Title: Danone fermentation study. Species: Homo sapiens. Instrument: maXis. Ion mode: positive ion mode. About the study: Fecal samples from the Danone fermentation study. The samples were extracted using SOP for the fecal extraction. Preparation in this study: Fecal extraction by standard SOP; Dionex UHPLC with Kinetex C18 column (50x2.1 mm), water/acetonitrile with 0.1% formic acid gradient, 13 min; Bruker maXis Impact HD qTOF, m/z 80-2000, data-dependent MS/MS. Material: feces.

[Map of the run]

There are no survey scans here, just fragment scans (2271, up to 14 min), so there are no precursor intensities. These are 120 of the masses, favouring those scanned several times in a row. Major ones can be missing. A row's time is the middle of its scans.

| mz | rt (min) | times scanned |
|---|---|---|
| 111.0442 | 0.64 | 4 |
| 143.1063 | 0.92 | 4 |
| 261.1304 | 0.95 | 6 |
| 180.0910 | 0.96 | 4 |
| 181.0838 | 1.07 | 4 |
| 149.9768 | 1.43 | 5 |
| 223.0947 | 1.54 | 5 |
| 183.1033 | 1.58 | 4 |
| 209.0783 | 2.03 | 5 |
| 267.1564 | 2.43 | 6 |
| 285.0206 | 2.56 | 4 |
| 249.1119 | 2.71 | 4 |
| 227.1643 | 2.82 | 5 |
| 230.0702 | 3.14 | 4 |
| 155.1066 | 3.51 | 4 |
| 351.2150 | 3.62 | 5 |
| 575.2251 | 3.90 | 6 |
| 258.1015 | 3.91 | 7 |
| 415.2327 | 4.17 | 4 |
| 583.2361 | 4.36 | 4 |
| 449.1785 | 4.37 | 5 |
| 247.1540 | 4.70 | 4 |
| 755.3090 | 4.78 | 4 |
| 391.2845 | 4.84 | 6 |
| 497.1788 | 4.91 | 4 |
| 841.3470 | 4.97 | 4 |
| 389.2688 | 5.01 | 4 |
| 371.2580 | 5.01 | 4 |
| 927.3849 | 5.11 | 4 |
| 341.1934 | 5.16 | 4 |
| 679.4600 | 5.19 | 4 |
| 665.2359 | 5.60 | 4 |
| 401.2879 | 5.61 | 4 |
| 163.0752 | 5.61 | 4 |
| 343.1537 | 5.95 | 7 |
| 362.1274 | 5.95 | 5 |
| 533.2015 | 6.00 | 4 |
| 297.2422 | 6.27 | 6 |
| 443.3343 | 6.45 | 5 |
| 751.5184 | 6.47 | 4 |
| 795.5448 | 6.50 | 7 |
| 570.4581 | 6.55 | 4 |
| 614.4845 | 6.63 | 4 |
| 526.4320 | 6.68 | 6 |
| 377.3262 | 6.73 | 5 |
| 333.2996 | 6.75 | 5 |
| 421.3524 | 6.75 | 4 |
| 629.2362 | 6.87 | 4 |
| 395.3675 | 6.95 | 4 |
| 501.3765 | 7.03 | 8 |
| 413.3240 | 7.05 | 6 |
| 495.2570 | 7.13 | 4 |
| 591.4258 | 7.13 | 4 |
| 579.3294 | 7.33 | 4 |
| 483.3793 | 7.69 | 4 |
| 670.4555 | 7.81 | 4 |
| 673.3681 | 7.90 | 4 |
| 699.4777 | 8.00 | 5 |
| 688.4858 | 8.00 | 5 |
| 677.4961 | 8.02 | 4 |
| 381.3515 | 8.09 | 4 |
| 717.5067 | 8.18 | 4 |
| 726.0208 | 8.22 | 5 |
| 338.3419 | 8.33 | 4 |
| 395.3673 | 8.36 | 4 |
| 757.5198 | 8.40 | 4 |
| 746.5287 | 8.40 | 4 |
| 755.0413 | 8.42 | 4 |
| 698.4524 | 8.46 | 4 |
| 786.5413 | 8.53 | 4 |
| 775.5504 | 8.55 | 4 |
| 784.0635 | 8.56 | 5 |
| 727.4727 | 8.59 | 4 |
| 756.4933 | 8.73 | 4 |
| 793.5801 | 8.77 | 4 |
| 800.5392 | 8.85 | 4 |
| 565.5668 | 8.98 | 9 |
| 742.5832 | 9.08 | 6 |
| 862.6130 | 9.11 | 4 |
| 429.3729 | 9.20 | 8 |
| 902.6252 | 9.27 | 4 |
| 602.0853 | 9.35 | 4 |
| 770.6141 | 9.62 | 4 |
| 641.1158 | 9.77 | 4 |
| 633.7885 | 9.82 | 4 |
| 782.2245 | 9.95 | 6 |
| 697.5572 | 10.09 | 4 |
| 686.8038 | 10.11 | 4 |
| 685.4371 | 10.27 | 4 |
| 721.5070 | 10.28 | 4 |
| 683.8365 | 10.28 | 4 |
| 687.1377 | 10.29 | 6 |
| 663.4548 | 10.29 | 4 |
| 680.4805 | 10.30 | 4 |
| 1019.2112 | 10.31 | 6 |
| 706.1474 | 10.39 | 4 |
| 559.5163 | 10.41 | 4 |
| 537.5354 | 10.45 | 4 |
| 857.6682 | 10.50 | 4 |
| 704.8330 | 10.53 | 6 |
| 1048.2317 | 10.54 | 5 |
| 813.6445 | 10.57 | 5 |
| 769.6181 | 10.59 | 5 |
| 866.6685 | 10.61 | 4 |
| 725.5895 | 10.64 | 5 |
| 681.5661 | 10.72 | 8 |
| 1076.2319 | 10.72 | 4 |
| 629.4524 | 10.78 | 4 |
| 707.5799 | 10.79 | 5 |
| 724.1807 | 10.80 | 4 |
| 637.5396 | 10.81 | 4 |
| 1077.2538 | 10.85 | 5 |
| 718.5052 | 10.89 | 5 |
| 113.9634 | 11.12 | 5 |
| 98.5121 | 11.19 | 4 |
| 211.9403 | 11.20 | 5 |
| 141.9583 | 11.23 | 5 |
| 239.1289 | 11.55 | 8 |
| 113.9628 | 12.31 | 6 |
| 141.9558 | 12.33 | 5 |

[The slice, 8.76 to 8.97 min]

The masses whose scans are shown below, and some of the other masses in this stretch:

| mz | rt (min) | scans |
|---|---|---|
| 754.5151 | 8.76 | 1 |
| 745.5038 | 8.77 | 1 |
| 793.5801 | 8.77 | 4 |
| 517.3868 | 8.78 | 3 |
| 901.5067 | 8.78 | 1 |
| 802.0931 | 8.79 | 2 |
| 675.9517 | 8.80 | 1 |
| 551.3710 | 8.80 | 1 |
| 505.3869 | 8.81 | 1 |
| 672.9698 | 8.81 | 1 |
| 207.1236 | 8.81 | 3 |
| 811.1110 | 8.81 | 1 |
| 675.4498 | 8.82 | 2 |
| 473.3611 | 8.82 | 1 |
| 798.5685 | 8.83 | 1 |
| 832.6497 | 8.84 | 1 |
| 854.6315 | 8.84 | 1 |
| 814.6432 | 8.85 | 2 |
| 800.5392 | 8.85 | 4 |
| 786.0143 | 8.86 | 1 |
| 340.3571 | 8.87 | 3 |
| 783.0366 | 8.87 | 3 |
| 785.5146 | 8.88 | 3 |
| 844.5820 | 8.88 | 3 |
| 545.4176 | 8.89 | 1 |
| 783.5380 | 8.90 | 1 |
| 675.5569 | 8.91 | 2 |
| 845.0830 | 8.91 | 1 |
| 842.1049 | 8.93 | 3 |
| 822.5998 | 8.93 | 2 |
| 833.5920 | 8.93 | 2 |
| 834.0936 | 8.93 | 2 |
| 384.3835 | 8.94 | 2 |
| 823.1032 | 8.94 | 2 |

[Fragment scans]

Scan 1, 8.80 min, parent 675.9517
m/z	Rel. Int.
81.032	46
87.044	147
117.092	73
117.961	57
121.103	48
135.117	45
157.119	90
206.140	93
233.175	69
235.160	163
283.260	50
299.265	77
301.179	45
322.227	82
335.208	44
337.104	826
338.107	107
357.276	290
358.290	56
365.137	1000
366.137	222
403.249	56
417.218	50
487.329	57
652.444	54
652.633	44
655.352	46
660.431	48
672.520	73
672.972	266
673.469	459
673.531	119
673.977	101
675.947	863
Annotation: Small ions: 117.092 C6H13O2+, 87.044 C4H7O2+.

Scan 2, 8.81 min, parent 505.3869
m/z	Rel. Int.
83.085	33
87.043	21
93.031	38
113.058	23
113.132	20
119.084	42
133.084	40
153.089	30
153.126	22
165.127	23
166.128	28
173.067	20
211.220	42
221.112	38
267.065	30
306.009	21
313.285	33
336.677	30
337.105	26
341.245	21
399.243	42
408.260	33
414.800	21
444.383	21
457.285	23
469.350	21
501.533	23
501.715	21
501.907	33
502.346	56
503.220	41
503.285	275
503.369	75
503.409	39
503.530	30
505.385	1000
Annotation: Small ions: 113.132 C8H17+, 83.085 C6H11+.

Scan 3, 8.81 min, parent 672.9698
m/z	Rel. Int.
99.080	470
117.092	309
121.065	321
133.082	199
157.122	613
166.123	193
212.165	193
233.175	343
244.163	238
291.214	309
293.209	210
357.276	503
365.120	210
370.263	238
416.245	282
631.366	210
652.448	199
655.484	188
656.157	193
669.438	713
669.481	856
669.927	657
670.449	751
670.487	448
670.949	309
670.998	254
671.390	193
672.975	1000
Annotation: Small ions: 166.123 C10H16NO+, 157.122 C9H17O2+, 121.065 C8H9O+, 117.092 C6H13O2+.

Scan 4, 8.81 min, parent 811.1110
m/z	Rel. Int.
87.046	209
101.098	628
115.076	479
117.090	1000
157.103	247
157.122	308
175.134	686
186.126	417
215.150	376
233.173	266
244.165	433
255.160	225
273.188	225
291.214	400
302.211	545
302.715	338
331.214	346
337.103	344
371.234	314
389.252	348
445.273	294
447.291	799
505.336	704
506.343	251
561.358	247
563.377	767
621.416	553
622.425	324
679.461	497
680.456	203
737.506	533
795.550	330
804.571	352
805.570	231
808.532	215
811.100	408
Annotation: Small ions: 157.122 C9H17O2+, 115.076 C6H11O2+.

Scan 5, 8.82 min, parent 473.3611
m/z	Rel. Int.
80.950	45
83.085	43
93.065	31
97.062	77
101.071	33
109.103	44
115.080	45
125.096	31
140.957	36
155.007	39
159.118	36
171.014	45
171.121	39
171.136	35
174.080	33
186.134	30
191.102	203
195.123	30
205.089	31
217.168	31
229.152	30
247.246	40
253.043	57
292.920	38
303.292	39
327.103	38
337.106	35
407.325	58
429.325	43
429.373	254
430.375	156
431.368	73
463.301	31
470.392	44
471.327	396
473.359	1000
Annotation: Ion formula probably C30H49O4+. This scan alone may not settle the call.

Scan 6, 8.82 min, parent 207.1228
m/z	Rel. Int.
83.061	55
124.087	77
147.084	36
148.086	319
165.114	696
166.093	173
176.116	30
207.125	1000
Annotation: The ion is C10H15N4O+. This scan alone may not settle the call.

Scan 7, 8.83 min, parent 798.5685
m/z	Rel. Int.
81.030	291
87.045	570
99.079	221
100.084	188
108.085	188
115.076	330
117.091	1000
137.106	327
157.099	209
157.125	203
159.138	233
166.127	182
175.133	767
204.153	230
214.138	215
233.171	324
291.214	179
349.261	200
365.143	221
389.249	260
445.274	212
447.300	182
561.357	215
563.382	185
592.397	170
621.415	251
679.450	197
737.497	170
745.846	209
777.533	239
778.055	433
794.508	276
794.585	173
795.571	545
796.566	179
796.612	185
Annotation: Small ions: 159.138 C9H19O2+, 137.106 C8H13N2+, 115.076 C6H11O2+, 87.045 C4H7O2+.

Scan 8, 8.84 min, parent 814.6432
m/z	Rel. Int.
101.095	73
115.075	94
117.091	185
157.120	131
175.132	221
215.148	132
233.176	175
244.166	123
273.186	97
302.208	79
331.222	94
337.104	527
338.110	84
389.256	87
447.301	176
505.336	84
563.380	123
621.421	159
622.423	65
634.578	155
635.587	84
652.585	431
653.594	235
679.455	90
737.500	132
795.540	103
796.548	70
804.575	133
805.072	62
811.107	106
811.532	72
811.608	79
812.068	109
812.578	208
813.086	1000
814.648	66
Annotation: Ion formula probably C46H88NO10+.

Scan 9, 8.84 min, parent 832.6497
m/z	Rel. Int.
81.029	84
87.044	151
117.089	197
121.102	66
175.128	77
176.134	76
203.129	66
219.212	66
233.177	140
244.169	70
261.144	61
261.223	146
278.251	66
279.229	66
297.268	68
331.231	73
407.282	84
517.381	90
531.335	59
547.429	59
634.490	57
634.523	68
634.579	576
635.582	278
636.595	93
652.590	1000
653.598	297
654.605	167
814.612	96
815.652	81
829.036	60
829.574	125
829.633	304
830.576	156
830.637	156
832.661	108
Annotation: Ion formula probably C46H90NO11+. (p = 0.61).
Annotated peaks: m/z 87.044 C4H7O2+; m/z 121.102 C9H13+; m/z 233.177 C15H23NO+•; m/z 244.169 C16H22NO+; m/z 634.490 C34H68NO9+; m/z 634.523 C35H72NO8+; m/z 634.579 C40H76NO4+; m/z 652.590 C40H78NO5+; m/z 654.605 C40H80NO5+

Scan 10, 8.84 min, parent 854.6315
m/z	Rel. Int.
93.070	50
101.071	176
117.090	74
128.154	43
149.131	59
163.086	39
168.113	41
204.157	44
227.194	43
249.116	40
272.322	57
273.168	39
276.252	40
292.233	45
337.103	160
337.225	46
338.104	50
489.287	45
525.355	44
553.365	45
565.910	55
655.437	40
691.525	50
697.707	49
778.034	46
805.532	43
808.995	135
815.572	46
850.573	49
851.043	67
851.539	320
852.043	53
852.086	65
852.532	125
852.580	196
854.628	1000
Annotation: Ion formula probably C46H89NNaO11+. Another ion of the same compound would help confirm this.

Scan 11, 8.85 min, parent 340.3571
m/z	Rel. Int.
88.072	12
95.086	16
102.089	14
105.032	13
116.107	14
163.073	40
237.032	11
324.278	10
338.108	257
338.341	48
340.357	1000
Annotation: Ion formula probably C22H46NO+.

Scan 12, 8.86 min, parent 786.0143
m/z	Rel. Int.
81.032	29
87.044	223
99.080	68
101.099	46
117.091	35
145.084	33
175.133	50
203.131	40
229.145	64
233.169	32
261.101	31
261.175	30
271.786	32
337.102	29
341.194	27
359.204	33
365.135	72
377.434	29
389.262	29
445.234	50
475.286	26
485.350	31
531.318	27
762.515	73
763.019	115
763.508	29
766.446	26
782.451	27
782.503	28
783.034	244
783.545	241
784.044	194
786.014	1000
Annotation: Small ions: 117.091 C6H13O2+, 87.044 C4H7O2+.

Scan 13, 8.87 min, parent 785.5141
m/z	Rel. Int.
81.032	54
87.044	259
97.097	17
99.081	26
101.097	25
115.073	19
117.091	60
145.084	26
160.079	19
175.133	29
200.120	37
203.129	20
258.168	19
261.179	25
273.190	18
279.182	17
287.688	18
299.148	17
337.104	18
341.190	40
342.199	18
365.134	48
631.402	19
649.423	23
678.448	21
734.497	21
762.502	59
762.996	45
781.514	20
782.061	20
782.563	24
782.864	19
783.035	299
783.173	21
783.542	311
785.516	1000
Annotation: Small ions: 117.091 C6H13O2+, 101.097 C6H13O+, 87.044 C4H7O2+.

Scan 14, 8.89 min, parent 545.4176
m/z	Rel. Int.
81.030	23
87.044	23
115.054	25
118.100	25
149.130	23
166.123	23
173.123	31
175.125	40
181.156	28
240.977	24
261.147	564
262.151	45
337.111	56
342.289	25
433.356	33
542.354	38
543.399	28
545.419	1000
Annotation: Ion formula probably C34H57O5+. This scan alone may not settle the call.

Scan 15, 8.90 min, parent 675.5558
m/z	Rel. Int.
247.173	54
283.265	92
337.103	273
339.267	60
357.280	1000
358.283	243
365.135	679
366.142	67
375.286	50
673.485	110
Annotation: Ion formula probably C42H75O6+. This scan alone may not settle the call.

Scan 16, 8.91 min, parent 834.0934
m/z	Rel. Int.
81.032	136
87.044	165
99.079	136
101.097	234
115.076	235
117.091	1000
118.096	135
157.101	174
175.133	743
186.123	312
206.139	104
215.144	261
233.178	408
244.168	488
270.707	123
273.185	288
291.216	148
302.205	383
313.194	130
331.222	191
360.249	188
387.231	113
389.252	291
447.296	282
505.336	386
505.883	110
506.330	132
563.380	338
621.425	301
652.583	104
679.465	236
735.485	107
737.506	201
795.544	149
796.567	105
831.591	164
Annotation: Small ions: 157.101 C12H13+, 115.076 C6H11O2+, 101.097 C6H13O+, 87.044 C4H7O2+.

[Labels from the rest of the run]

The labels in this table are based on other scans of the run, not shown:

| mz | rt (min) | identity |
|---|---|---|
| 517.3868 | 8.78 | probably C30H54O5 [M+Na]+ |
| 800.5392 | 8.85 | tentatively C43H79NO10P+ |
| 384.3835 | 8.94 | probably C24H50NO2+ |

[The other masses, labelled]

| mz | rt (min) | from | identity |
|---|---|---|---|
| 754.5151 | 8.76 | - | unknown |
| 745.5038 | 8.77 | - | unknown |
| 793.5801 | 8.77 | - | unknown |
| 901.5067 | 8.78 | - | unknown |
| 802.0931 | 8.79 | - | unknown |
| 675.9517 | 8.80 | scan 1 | unknown |
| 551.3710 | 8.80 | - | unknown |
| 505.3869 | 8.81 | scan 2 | unknown |
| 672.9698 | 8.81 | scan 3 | unknown |
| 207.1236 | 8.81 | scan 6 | probably C10H15N4O+ |
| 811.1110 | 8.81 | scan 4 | unknown |
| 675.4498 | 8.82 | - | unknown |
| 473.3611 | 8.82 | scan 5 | tentatively C30H49O4+ |
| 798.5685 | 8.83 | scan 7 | unknown |
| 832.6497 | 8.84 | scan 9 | tentatively C46H90NO11+ |
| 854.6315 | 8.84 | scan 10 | tentatively C46H89NNaO11+ |
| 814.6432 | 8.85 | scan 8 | tentatively C46H88NO10+ |
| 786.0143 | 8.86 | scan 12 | unknown |
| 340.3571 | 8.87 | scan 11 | tentatively C22H46NO+ |
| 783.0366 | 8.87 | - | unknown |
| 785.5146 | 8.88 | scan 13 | unknown |
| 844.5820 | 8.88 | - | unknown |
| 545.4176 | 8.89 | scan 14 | tentatively C34H57O5+ |
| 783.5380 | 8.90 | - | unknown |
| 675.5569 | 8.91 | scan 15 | tentatively C42H75O6+ |
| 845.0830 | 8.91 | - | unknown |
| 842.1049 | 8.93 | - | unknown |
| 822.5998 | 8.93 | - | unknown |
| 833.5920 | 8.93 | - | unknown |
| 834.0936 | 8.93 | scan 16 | unknown |
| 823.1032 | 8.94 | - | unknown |